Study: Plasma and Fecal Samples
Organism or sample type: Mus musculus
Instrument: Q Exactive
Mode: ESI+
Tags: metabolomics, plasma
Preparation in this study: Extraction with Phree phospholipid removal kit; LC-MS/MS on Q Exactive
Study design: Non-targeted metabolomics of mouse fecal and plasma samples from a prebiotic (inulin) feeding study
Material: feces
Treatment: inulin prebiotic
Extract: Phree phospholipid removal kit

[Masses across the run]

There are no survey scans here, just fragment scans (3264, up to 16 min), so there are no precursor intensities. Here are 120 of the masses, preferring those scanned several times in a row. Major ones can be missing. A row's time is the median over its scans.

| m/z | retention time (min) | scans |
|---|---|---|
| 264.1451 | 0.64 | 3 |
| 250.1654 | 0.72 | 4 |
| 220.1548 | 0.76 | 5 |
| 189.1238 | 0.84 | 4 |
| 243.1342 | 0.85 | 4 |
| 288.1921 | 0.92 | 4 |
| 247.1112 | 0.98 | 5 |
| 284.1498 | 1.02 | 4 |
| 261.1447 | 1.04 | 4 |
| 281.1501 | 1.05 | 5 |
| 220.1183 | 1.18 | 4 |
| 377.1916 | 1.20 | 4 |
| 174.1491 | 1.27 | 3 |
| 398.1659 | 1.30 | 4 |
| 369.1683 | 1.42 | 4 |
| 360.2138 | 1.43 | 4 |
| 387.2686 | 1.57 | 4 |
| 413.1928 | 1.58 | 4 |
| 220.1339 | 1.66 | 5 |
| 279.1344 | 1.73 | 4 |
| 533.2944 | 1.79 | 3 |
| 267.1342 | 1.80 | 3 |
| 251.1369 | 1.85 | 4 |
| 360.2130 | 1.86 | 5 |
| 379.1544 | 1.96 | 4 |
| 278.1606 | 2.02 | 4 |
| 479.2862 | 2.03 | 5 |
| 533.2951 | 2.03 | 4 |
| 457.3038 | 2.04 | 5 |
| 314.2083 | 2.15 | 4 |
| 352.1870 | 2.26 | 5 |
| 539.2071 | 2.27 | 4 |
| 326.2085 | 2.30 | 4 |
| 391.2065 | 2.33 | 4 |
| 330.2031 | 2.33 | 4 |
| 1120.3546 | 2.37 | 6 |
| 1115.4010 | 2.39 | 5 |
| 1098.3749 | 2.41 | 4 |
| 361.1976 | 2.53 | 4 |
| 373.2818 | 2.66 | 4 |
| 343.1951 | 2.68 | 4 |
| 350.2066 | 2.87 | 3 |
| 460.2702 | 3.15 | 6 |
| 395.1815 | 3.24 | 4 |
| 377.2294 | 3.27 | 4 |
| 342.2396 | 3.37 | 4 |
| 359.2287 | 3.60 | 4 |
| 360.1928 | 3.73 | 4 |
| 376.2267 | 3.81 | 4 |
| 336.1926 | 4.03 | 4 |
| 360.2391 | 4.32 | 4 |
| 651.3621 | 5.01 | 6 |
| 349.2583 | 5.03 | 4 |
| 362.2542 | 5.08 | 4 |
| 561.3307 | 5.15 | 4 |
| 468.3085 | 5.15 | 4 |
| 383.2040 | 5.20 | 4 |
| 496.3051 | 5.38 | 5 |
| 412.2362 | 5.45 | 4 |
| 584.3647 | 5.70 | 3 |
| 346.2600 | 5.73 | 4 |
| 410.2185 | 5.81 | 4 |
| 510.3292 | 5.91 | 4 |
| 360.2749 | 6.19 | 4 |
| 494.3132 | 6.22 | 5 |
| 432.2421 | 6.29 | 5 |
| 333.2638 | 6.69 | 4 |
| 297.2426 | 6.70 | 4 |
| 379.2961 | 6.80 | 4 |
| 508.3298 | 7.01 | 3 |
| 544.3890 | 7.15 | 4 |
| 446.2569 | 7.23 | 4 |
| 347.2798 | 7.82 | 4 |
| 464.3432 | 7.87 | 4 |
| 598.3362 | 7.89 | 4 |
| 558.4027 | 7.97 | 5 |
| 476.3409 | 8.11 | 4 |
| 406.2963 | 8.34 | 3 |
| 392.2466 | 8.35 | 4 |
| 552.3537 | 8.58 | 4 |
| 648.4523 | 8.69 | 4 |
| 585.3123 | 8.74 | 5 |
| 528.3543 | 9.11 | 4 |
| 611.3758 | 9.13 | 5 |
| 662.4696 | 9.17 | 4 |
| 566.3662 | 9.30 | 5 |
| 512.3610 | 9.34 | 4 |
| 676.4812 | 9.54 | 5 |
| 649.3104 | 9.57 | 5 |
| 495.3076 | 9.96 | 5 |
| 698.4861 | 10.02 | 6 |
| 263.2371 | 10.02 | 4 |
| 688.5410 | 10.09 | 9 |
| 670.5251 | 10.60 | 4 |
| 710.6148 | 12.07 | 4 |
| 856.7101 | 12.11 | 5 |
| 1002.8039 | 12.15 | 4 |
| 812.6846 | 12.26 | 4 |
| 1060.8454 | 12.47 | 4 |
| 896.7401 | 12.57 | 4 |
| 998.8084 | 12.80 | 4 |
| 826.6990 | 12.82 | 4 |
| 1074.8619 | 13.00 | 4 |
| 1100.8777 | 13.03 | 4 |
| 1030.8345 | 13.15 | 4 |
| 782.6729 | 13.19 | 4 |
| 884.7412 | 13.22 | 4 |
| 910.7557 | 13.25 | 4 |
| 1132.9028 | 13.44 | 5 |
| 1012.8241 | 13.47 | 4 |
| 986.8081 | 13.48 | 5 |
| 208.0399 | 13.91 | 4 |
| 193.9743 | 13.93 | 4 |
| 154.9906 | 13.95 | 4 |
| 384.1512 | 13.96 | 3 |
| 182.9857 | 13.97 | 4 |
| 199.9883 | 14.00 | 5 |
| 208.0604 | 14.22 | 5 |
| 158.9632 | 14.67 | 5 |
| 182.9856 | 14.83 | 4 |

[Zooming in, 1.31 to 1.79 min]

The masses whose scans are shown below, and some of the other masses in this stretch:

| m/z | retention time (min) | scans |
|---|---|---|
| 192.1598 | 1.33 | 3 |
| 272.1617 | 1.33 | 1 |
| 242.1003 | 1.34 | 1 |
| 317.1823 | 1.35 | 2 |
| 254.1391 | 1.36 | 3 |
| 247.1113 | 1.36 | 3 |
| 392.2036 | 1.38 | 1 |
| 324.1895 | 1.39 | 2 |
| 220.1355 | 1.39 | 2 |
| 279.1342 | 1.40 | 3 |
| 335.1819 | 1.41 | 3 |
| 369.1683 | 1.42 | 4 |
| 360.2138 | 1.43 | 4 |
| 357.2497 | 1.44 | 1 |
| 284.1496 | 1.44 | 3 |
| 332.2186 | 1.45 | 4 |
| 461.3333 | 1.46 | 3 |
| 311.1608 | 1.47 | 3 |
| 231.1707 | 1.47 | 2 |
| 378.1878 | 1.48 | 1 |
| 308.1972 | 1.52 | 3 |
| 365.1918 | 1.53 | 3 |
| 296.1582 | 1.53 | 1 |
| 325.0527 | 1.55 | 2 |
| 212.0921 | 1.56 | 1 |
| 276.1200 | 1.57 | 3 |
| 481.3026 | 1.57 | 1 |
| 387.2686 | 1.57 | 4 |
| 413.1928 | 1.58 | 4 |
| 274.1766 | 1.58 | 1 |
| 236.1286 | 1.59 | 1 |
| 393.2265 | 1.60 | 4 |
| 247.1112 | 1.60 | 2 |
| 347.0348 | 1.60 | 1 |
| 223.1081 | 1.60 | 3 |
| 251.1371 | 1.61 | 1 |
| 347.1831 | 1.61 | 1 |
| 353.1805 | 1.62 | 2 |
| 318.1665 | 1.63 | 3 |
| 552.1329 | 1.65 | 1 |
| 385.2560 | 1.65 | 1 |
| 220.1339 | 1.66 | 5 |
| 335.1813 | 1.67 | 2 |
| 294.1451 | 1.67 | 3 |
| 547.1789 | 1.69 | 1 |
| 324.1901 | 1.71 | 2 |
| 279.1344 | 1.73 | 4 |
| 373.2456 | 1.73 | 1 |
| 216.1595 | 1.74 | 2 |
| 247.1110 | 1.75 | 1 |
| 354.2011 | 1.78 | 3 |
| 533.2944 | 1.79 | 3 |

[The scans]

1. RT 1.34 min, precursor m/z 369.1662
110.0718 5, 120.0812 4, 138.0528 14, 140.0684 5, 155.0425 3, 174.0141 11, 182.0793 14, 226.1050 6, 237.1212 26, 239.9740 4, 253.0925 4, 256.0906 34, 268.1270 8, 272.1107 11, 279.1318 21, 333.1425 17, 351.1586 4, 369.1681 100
By mass alone: 120.0812 C8H10N+. No formula scored well. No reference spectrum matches.

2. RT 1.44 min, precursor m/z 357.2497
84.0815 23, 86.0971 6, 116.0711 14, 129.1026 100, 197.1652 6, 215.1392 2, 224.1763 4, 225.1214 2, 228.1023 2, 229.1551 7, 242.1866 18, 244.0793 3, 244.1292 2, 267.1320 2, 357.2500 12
Tentatively Lys-Leu-Pro, CC(C)CC(NC(=O)C(N)CCCCN)C(=O)N1CCCC1C(=O)O or a related isomer (C17H32N4O4, [M+H]+).
Possible structures for C17H32N4O4 [M+H]+ (probability): Lys-Leu-Pro, CC(C)CC(NC(=O)C(N)CCCCN)C(=O)N1CCCC1C(=O)O, p=22% | Lys-Ile-Pro, CCC(C)C(NC(=O)C(N)CCCCN)C(=O)N1CCCC1C(=O)O, p=15% | something else, p=63%
Peaks: m/z 84.0815 C5H10N+ | m/z 86.0971 C5H12N+ | m/z 116.0711 C5H10NO2+ | m/z 129.1026 C6H13N2O+ | m/z 197.1652 C11H21N2O+ | m/z 229.1551 C11H21N2O3+ | m/z 242.1866 C12H24N3O2+ | m/z 357.2500 C17H33N4O4+ precursor

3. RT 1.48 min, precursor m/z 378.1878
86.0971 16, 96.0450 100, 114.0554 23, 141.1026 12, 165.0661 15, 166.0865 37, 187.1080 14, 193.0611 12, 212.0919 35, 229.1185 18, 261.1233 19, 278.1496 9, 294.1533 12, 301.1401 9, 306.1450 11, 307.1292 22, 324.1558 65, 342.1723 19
Neutral losses: 3 H2O to 324.1558. By mass alone: 114.0554 C5H8NO2+, 96.0450 C5H6NO+, 86.0971 C5H12N+. Formula candidates: C15H28N3O8+, score 0.19. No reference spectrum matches.

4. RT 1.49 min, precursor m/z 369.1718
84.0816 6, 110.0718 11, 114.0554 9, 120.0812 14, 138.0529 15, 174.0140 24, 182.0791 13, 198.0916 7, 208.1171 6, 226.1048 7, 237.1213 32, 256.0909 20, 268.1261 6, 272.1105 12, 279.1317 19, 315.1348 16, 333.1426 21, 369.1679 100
By mass alone: 120.0812 C8H10N+, 114.0554 C5H8NO2+, 84.0816 C5H10N+. No formula scored well. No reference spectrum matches.

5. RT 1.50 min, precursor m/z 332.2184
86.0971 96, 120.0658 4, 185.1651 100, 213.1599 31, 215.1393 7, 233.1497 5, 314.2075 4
Tentatively Leu-Val-Thr, CC(C)CC(N)C(=O)NC(C(=O)NC(C(=O)O)C(C)O)C(C)C or a related isomer (C15H29N3O5, [M+H]+).
Possible structures for C15H29N3O5 [M+H]+ (probability): Leu-Val-Thr, CC(C)CC(N)C(=O)NC(C(=O)NC(C(=O)O)C(C)O)C(C)C, p=9% | Val-Leu-Thr, CC(C)CC(NC(=O)C(N)C(C)C)C(=O)NC(C(=O)O)C(C)O, p=5% | Ile-Val-Thr, CCC(C)C(N)C(=O)NC(C(=O)NC(C(=O)O)C(C)O)C(C)C, p=4% | something else, p=82%
Peaks: m/z 86.0971 C5H12N+ | m/z 185.1651 C10H21N2O+ | m/z 213.1599 C11H21N2O2+ | m/z 215.1393 C10H19N2O3+ | m/z 233.1497 C10H21N2O4+ (C5H9NO lost) | m/z 314.2075 C15H28N3O4+ (H2O lost)

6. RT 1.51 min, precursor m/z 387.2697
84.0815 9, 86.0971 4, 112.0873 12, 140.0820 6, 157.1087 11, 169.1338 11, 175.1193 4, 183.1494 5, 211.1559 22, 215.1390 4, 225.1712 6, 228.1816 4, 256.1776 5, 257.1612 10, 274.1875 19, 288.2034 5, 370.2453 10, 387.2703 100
Tentative composition C17H35N6O4+. This scan alone may not settle the call.
Peaks: m/z 84.0815 C5H10N+ | m/z 86.0971 C5H12N+ | m/z 112.0873 C5H10N3+ | m/z 140.0820 C6H10N3O+ | m/z 157.1087 C6H13N4O+ | m/z 169.1338 C9H17N2O+ | m/z 175.1193 C6H15N4O2+ | m/z 183.1494 C10H19N2O+ | m/z 211.1559 C10H19N4O+ | m/z 215.1390 C10H19N2O3+ | m/z 225.1712 C11H21N4O+ | m/z 228.1816 C10H22N5O+ | m/z 256.1776 C11H22N5O2+ | m/z 257.1612 C11H21N4O3+ | m/z 274.1875 C11H24N5O3+ | m/z 288.2034 C12H26N5O3+ (C5H9NO lost) | m/z 370.2453 C17H32N5O4+ (NH3 lost) | m/z 387.2703 C17H35N6O4+ precursor

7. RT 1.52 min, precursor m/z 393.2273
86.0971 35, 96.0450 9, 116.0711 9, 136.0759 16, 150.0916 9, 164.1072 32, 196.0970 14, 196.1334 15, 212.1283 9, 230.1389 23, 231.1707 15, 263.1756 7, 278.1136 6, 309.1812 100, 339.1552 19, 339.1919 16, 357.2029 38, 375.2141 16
By mass alone: 116.0711 C5H10NO2+, 96.0450 C5H6NO+, 86.0971 C5H12N+. No formula scored well. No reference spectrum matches.

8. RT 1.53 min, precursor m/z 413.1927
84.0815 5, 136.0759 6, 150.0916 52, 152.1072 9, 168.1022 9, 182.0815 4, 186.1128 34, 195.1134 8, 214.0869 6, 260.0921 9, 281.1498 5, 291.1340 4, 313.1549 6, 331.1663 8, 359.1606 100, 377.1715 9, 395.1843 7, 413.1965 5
Neutral losses: 3 H2O to 359.1606. Formula candidates: C19H29N2O8+, score 0.55. Top candidate: [M+H]+ of C19H28N2O8. Under C19H29N2O8+: assigned ions: 395.1843 C19H27N2O7+, 377.1715 C19H25N2O6+, 359.1606 C19H23N2O5+, 331.1663 C18H23N2O4+, 313.1549 C18H21N2O3+, 291.1340 C15H19N2O4+, 281.1498 C14H21N2O4+, 214.0869 C13H12NO2+, 195.1134 C10H15N2O2+, 186.1128 C9H16NO3+, 168.1022 C9H14NO2+, 152.1072 C9H14NO+, 150.0916 C9H12NO+, 136.0759 C8H10NO+, 84.0815 C5H10N+. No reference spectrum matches.

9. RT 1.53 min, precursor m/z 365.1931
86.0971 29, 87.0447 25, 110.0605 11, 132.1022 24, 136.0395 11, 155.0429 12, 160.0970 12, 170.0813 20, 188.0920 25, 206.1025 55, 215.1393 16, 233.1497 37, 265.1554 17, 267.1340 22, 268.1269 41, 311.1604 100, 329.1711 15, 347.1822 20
Neutral losses: H2O to 347.1822. By mass alone: 110.0605 C6H8NO+, 87.0447 C4H7O2+, 86.0971 C5H12N+. Formula candidates: C15H29N2O8+, score 0.50. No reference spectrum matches.

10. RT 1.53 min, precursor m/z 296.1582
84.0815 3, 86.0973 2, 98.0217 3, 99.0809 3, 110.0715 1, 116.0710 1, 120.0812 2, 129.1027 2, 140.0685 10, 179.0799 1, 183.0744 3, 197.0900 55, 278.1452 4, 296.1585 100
Tentatively Gly-Val-Val, CC(C)C(NC(=O)C(NC(=O)CN)C(C)C)C(=O)O or a related isomer (C12H23N3O4, [M+Na]+). Another ion of the same compound would help confirm this.
Peaks: m/z 84.0815 C5H10N+ | m/z 86.0973 C5H12N+ | m/z 98.0217 C2H5NNaO2+ | m/z 99.0809 C6H11O+ | m/z 140.0685 C5H11NNaO2+ | m/z 183.0744 C6H12N2NaO3+ | m/z 197.0900 C7H14N2NaO3+ (C5H9NO lost) | m/z 296.1585 C12H23N3NaO4+ precursor

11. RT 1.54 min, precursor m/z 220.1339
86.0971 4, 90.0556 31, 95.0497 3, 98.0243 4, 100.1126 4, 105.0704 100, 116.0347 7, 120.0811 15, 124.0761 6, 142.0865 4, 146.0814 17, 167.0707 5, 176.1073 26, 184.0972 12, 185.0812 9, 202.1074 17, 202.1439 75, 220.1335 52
Likely formula C13H17NO2 ([M+H]+, ion C13H18NO2+). This scan alone may not settle the call.
Peaks: m/z 86.0971 C5H12N+ | m/z 90.0556 C3H8NO2+ | m/z 105.0704 C8H9+ | m/z 120.0811 C8H10N+ | m/z 124.0761 C7H10NO+ (C6H8O lost) | m/z 142.0865 C7H12NO2+ (C6H6 lost) | m/z 176.1073 C11H14NO+ (C2H4O lost) | m/z 220.1335 C13H18NO2+ precursor

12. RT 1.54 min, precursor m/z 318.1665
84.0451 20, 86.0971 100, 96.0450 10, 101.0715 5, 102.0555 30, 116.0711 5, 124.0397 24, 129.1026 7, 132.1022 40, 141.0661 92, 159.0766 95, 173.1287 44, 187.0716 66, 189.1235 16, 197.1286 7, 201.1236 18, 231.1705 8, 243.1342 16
Tentatively Gly-Glu-Leu, CC(C)CC(NC(=O)C(CCC(=O)O)NC(=O)CN)C(=O)O or a related isomer (C13H23N3O6, [M+H]+). Class: Carboxylic acids and derivatives.
Possible structures for C13H23N3O6 [M+H]+ (probability): Gly-Glu-Leu, CC(C)CC(NC(=O)C(CCC(=O)O)NC(=O)CN)C(=O)O, p=33% | Gly-Glu-Ile, CCC(C)C(NC(=O)C(CCC(=O)O)NC(=O)CN)C(=O)O, p=9% | something else, p=58%
Peaks: m/z 84.0451 C4H6NO+ | m/z 86.0971 C5H12N+ | m/z 96.0450 C5H6NO+ | m/z 101.0715 C4H9N2O+ | m/z 102.0555 C4H8NO2+ | m/z 116.0711 C5H10NO2+ | m/z 124.0397 C6H6NO2+ | m/z 129.1026 C6H13N2O+ | m/z 132.1022 C6H14NO2+ | m/z 141.0661 C6H9N2O2+ | m/z 159.0766 C6H11N2O3+ | m/z 173.1287 C8H17N2O2+ | m/z 187.0716 C7H11N2O4+ | m/z 189.1235 C8H17N2O3+ | m/z 197.1286 C10H17N2O2+ | m/z 201.1236 C9H17N2O3+ | m/z 231.1705 C11H23N2O3+ (C2HNO3 lost) | m/z 243.1342 C11H19N2O4+ (C2H5NO2 lost)

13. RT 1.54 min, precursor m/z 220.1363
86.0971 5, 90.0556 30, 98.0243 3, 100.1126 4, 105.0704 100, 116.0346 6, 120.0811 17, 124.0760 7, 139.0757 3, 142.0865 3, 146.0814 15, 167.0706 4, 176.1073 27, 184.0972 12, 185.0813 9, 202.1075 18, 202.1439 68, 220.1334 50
Likely formula C13H17NO2 ([M+H]+, ion C13H18NO2+).
Peaks: m/z 86.0971 C5H12N+ | m/z 90.0556 C3H8NO2+ | m/z 105.0704 C8H9+ | m/z 120.0811 C8H10N+ | m/z 124.0760 C7H10NO+ (C6H8O lost) | m/z 176.1073 C11H14NO+ (C2H4O lost) | m/z 220.1334 C13H18NO2+ precursor

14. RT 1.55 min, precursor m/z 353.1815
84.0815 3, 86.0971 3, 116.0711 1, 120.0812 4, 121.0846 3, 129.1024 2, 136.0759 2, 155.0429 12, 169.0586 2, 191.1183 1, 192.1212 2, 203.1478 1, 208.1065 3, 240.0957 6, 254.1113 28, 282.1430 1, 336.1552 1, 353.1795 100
By mass alone: 120.0812 C8H10N+, 86.0971 C5H12N+, 84.0815 C5H10N+. No formula scored well. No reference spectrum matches.

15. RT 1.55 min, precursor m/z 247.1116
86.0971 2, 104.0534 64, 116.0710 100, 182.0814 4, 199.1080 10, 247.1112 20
Likely Methionylproline, CSCCC(N)C(=O)N1CCCC1C(=O)O or a close isomer (C10H18N2O3S, [M+H]+).
Peaks: m/z 104.0534 C4H10NS+ | m/z 116.0710 C5H10NO2+ | m/z 199.1080 C9H15N2O3+ (CH4S lost) | m/z 247.1112 C10H19N2O3S+ precursor

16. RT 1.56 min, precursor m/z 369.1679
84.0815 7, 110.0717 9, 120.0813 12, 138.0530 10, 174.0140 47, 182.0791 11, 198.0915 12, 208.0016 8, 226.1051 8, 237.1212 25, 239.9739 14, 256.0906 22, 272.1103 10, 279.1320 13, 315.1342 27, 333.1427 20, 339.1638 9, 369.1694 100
By mass alone: 120.0813 C8H10N+, 84.0815 C5H10N+. No formula scored well. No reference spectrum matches.

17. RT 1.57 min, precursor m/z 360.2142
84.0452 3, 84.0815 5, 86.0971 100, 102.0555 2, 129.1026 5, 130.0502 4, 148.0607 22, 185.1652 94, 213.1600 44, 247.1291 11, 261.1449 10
Likely formula C16H29N3O6 ([M+H]+, ion C16H30N3O6+).
Possible structures for C16H29N3O6 [M+H]+ (probability): Leu-Val-Glu, CC(C)CC(N)C(=O)NC(C(=O)NC(CCC(=O)O)C(=O)O)C(C)C, p=18% | Ile-Val-Glu, CCC(C)C(N)C(=O)NC(C(=O)NC(CCC(=O)O)C(=O)O)C(C)C, p=9% | Val-Leu-Glu, CC(C)CC(NC(=O)C(N)C(C)C)C(=O)NC(CCC(=O)O)C(=O)O, p=4% | something else, p=69%
Peaks: m/z 84.0815 C5H10N+ | m/z 86.0971 C5H12N+ | m/z 129.1026 C6H13N2O+ | m/z 148.0607 C5H10NO4+ | m/z 185.1652 C10H21N2O+ | m/z 213.1600 C11H21N2O2+ | m/z 247.1291 C10H19N2O5+ | m/z 261.1449 C11H21N2O5+ (C5H9NO lost)

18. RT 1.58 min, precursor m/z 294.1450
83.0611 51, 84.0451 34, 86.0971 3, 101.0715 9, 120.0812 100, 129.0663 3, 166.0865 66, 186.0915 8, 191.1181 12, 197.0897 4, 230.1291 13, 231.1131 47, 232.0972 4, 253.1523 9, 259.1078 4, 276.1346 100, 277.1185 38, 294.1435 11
Tentatively Gln-Phe, NC(=O)CCC(N)C(=O)NC(Cc1ccccc1)C(=O)O or a related isomer (C14H19N3O4, [M+H]+).
Peaks: m/z 83.0611 C4H7N2+ | m/z 84.0451 C4H6NO+ | m/z 101.0715 C4H9N2O+ | m/z 120.0812 C8H10N+ | m/z 166.0865 C9H12NO2+ | m/z 186.0915 C12H12NO+ | m/z 191.1181 C11H15N2O+ | m/z 230.1291 C13H16N3O+ (CH2O2 + H2O lost) | m/z 231.1131 C13H15N2O2+ (CH5NO2 lost) | m/z 276.1346 C14H18N3O3+ (H2O lost) | m/z 277.1185 C14H17N2O4+ (NH3 lost) | m/z 294.1435 C14H20N3O4+ precursor

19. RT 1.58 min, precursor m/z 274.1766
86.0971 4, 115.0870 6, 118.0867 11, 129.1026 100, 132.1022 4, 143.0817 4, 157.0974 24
Appears at about the same time as scan 10, and the two masses fit one molecule, C12H23N3O4, as [M+Na]+ there and [M+H]+ here. Tentatively Gly-Val-Val, CC(C)C(NC(=O)C(NC(=O)CN)C(C)C)C(=O)O or a related isomer (C12H23N3O4, [M+H]+).
Peaks: m/z 86.0971 C5H12N+ | m/z 115.0870 C5H11N2O+ | m/z 118.0867 C5H12NO2+ | m/z 129.1026 C6H13N2O+ | m/z 157.0974 C7H13N2O2+

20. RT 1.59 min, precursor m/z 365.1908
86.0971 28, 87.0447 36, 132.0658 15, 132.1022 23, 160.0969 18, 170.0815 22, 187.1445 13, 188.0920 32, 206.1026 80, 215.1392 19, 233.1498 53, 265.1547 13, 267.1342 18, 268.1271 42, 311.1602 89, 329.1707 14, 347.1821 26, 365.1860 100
Neutral losses: H2O to 347.1821, 2 H2O to 329.1707, 3 H2O to 311.1602, C5H8O4 to 233.1498. By mass alone: 132.0658 C5H10NO3+, 87.0447 C4H7O2+, 86.0971 C5H12N+. Formula candidates: C15H29N2O8+, score 0.47. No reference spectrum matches.

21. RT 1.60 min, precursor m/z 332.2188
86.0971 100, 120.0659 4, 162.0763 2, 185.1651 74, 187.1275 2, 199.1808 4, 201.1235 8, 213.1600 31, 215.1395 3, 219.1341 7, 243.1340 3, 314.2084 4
Tentatively Leu-Val-Thr, CC(C)CC(N)C(=O)NC(C(=O)NC(C(=O)O)C(C)O)C(C)C or a related isomer (C15H29N3O5, [M+H]+).
Possible structures for C15H29N3O5 [M+H]+ (probability): Leu-Val-Thr, CC(C)CC(N)C(=O)NC(C(=O)NC(C(=O)O)C(C)O)C(C)C, p=9% | Val-Leu-Thr, CC(C)CC(NC(=O)C(N)C(C)C)C(=O)NC(C(=O)O)C(C)O, p=5% | Ile-Val-Thr, CCC(C)C(N)C(=O)NC(C(=O)NC(C(=O)O)C(C)O)C(C)C, p=4% | something else, p=82%
Peaks: m/z 86.0971 C5H12N+ | m/z 185.1651 C10H21N2O+ | m/z 201.1235 C9H17N2O3+ | m/z 213.1600 C11H21N2O2+ | m/z 219.1341 C9H19N2O4+ | m/z 314.2084 C15H28N3O4+ (H2O lost)

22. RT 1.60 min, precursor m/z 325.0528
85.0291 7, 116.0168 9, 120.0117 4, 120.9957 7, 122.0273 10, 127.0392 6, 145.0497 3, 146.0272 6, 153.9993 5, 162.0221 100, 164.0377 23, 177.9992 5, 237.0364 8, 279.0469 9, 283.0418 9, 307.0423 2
Neutral formula C10H16N2O6S2 ([M+H]+); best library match N,N'-Diacetyl-L-cystine, SMILES CC(=O)NC(CSSCC(NC(C)=O)C(=O)O)C(=O)O.
Peaks: m/z 116.0168 C4H6NOS+ | m/z 120.0117 C3H6NO2S+ | m/z 120.9957 C3H5O3S+ | m/z 122.0273 C3H8NO2S+ | m/z 146.0272 C5H8NO2S+ | m/z 153.9993 C3H8NO2S2+ | m/z 162.0221 C5H8NO3S+ (*SCC(NC(C)=O)C(=O)O) | m/z 164.0377 C5H10NO3S+ (*SCC(NC(C)=O)C(=O)O) | m/z 177.9992 C5H8NO2S2+ | m/z 237.0364 C7H13N2O3S2+ (C3H4O3 lost) | m/z 279.0469 C9H15N2O4S2+ (CH2O2 lost) | m/z 283.0418 C8H15N2O5S2+ (C2H2O lost) | m/z 307.0423 C10H15N2O5S2+ (H2O lost)

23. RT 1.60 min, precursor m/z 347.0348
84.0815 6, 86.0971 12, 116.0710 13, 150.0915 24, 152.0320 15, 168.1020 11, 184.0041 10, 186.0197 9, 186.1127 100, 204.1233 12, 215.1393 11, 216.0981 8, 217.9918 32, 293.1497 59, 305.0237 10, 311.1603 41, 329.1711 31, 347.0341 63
Comes out with scan 22, and together they fit one molecule, C10H16N2O6S2, as [M+H]+ there and [M+Na]+ here. Likely N,N'-Diacetyl-L-cystine, CC(=O)NC(CSSCC(NC(C)=O)C(=O)O)C(=O)O (C10H16N2O6S2, [M+Na]+). Class: Carboxylic acids and derivatives. Another ion of the same compound would help confirm this.
Peaks: m/z 84.0815 C5H10N+ | m/z 86.0971 C5H12N+ | m/z 116.0710 C5H10NO2+ | m/z 150.0915 C9H12NO+ | m/z 152.0320 C5H7NNaO3+ | m/z 168.1020 C9H14NO2+ | m/z 186.1127 C9H16NO3+ | m/z 217.9918 C5H9NNaO3S2+ | m/z 305.0237 C8H14N2NaO5S2+ (C2H2O lost) | m/z 347.0341 C10H16N2NaO6S2+ precursor

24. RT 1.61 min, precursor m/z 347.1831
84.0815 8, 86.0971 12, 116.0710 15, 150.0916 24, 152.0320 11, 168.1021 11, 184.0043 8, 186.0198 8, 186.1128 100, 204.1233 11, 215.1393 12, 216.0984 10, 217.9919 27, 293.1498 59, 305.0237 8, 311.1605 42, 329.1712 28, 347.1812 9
Likely formula C15H26N2O7 ([M+H]+, ion C15H27N2O7+). Class: Carboxylic acids and derivatives.
Peaks: m/z 84.0815 C5H10N+ | m/z 86.0971 C5H12N+ | m/z 116.0710 C5H10NO2+ | m/z 150.0916 C9H12NO+ | m/z 168.1021 C9H14NO2+ | m/z 186.1128 C9H16NO3+ | m/z 204.1233 C9H18NO4+ | m/z 215.1393 C10H19N2O3+ | m/z 293.1498 C15H21N2O4+ (3 H2O lost) | m/z 311.1605 C15H23N2O5+ (2 H2O lost) | m/z 329.1712 C15H25N2O6+ (H2O lost) | m/z 347.1812 C15H27N2O7+ precursor

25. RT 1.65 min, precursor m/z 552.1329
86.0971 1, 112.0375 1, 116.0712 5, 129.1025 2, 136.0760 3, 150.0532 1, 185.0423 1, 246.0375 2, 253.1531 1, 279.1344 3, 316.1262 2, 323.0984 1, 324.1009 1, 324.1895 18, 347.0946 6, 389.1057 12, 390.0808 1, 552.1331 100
By mass alone: 116.0712 C5H10NO2+, 86.0971 C5H12N+. No formula scored well. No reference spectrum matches.

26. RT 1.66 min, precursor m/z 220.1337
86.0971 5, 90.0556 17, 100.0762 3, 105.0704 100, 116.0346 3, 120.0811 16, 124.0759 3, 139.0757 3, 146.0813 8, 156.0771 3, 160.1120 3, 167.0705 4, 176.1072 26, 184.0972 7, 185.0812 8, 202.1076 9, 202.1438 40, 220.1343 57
Likely formula C13H17NO2 ([M+H]+, ion C13H18NO2+). This scan alone may not settle the call.
Peaks: m/z 86.0971 C5H12N+ | m/z 90.0556 C3H8NO2+ | m/z 105.0704 C8H9+ | m/z 120.0811 C8H10N+ | m/z 176.1072 C11H14NO+ (C2H4O lost) | m/z 220.1343 C13H18NO2+ precursor

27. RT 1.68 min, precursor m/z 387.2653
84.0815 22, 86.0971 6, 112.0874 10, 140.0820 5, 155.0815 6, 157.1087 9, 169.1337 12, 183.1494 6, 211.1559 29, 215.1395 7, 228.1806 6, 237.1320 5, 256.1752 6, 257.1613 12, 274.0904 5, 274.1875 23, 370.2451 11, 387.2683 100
By mass alone: 157.1087 C6H13N4O+, 140.0820 C6H10N3O+, 86.0971 C5H12N+, 84.0815 C5H10N+. No formula scored well. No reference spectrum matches.

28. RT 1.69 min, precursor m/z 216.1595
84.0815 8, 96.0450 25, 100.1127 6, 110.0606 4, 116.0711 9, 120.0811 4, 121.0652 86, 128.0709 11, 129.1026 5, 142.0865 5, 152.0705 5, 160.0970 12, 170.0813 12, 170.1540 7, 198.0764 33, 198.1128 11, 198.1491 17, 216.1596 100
Likely formula C11H21NO3 ([M+H]+, ion C11H22NO3+).
Peaks: m/z 84.0815 C5H10N+ | m/z 96.0450 C5H6NO+ | m/z 100.1127 C6H14N+ | m/z 110.0606 C6H8NO+ | m/z 116.0711 C5H10NO2+ | m/z 120.0811 C8H10N+ | m/z 121.0652 C8H9O+ | m/z 128.0709 C6H10NO2+ (C5H12O lost) | m/z 142.0865 C7H12NO2+ (C4H10O lost) | m/z 160.0970 C7H14NO3+ (C4H8 lost) | m/z 170.1540 C10H20NO+ (CH2O2 lost) | m/z 198.1491 C11H20NO2+ (H2O lost) | m/z 216.1596 C11H22NO3+ precursor

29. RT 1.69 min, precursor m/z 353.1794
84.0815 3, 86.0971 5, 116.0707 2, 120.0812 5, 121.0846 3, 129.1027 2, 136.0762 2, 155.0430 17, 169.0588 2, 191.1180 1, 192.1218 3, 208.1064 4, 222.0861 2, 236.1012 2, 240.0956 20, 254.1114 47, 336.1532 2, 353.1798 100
By mass alone: 120.0812 C8H10N+, 86.0971 C5H12N+, 84.0815 C5H10N+. Formula candidates: C14H26N4NaO5+, score 0.17. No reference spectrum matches.

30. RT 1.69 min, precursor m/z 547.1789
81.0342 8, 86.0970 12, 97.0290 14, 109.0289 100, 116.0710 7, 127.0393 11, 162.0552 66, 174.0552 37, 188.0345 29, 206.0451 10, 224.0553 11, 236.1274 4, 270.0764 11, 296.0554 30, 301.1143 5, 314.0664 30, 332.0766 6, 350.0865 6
By mass alone: 116.0710 C5H10NO2+, 109.0289 C6H5O2+, 97.0290 C5H5O2+, 86.0970 C5H12N+, 81.0342 C5H5O+. No formula scored well. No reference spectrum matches.

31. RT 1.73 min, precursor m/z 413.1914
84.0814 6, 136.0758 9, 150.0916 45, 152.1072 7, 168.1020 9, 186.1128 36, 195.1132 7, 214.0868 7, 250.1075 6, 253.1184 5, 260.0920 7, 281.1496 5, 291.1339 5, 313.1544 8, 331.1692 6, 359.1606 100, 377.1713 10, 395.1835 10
Neutral losses: 3 H2O to 359.1606. Formula candidates: C19H29N2O8+, score 0.76. Top candidate: [M+H]+ of C19H28N2O8. Under C19H29N2O8+: assigned product ions: 395.1835 C19H27N2O7+, 377.1713 C19H25N2O6+, 359.1606 C19H23N2O5+, 313.1544 C18H21N2O3+, 291.1339 C15H19N2O4+, 281.1496 C14H21N2O4+, 253.1184 C12H17N2O4+, 250.1075 C13H16NO4+, 214.0868 C13H12NO2+, 195.1132 C10H15N2O2+, 186.1128 C9H16NO3+, 168.1020 C9H14NO2+, 152.1072 C9H14NO+, 150.0916 C9H12NO+, 136.0758 C8H10NO+, 84.0814 C5H10N+. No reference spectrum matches.

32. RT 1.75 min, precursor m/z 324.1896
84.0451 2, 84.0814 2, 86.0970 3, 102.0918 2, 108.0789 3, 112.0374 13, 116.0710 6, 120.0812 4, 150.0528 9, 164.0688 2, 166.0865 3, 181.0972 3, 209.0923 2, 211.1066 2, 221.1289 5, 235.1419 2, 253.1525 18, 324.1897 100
Likely formula C14H27N3O4 ([M+Na]+, ion C14H27N3NaO4+).
Peaks: m/z 84.0451 C4H6NO+ | m/z 84.0814 C5H10N+ | m/z 86.0970 C5H12N+ | m/z 102.0918 C5H12NO+ | m/z 108.0789 C5H11NNa+ | m/z 112.0374 C3H7NNaO2+ | m/z 116.0710 C5H10NO2+ | m/z 120.0812 C8H10N+ | m/z 150.0528 C6H9NNaO2+ | m/z 164.0688 C7H11NNaO2+ | m/z 166.0865 C9H12NO2+ | m/z 181.0972 C9H13N2O2+ | m/z 211.1066 C8H16N2NaO3+ | m/z 221.1289 C12H17N2O2+ | m/z 235.1419 C11H20N2NaO2+ (C3H7NO2 lost) | m/z 253.1525 C11H22N2NaO3+ (C3H5NO lost) | m/z 324.1897 C14H27N3NaO4+ precursor

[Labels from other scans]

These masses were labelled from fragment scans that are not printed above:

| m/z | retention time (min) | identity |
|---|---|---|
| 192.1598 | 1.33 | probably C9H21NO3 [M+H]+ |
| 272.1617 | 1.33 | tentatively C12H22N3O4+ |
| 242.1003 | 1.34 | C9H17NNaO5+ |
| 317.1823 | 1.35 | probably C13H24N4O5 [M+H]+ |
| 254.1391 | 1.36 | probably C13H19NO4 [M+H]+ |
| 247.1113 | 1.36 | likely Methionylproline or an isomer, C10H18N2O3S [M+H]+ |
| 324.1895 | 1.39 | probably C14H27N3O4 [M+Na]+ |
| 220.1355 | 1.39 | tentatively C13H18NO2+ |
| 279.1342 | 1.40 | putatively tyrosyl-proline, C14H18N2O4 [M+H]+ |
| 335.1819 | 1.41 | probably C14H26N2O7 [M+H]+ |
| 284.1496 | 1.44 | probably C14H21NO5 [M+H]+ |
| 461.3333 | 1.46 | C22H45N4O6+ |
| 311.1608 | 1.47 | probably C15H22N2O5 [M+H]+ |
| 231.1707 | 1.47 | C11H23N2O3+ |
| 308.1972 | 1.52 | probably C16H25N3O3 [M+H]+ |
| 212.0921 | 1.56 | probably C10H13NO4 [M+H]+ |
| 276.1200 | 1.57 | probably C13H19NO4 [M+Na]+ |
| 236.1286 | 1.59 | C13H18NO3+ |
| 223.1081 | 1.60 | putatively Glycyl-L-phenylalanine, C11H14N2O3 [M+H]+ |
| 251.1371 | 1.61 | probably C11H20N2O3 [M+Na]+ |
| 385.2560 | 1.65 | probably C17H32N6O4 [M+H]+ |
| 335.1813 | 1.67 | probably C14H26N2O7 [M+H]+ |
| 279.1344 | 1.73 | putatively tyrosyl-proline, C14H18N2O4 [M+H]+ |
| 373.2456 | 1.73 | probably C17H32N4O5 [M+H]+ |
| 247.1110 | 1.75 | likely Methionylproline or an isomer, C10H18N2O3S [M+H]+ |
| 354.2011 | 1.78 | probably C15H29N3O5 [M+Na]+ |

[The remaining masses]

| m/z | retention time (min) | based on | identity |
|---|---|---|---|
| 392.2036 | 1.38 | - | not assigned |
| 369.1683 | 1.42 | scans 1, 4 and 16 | not assigned |
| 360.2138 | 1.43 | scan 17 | probably C16H29N3O6 [M+H]+ |
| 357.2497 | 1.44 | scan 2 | tentatively Lys-Leu-Pro or an isomer, C17H32N4O4 [M+H]+ |
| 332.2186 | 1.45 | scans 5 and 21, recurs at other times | tentatively Leu-Val-Thr or an isomer, C15H29N3O5 [M+H]+ (perhaps background, or a peak's tail) |
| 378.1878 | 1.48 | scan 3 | not assigned |
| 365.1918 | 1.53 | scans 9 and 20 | not assigned |
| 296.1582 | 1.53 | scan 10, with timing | probably [M+Na]+ of the molecule that gives 274.1766 (tentatively Gly-Val-Val or an isomer) |
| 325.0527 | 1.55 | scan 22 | putatively N,N'-Diacetyl-L-cystine, C10H16N2O6S2 [M+H]+ |
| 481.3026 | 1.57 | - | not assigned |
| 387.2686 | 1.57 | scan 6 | tentatively C17H35N6O4+ |
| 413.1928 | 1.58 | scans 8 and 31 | not assigned |
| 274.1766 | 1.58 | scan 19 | tentatively Gly-Val-Val or an isomer, C12H23N3O4 [M+H]+ |
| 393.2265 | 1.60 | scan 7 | not assigned |
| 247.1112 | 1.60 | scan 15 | likely Methionylproline or an isomer, C10H18N2O3S [M+H]+ |
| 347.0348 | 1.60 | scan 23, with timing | probably [M+Na]+ of the molecule that gives 325.0527 (putatively N,N'-Diacetyl-L-cystine) |
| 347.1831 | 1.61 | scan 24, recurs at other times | probably C15H26N2O7 [M+H]+ (perhaps background, or a peak's tail) |
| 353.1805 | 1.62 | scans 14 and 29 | not assigned |
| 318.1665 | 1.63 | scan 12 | tentatively Gly-Glu-Leu or an isomer, C13H23N3O6 [M+H]+ |
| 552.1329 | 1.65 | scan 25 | not assigned |
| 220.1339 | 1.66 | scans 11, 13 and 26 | probably C13H17NO2 [M+H]+ |
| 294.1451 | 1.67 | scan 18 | tentatively Gln-Phe or an isomer, C14H19N3O4 [M+H]+ |
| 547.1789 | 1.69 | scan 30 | not assigned |
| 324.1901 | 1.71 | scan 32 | probably C14H27N3O4 [M+Na]+ |
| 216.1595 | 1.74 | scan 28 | probably C11H21NO3 [M+H]+ |
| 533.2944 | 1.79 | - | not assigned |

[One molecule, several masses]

- At 1.55 min, 2 masses probably come from one molecule, putatively N,N'-Diacetyl-L-cystine (C10H16N2O6S2): 325.0527 [M+H]+ and 347.0348 [M+Na]+.
- At 1.58 min, 2 masses probably come from one molecule, tentatively Gly-Val-Val or an isomer (C12H23N3O4): 274.1766 [M+H]+ and 296.1582 [M+Na]+.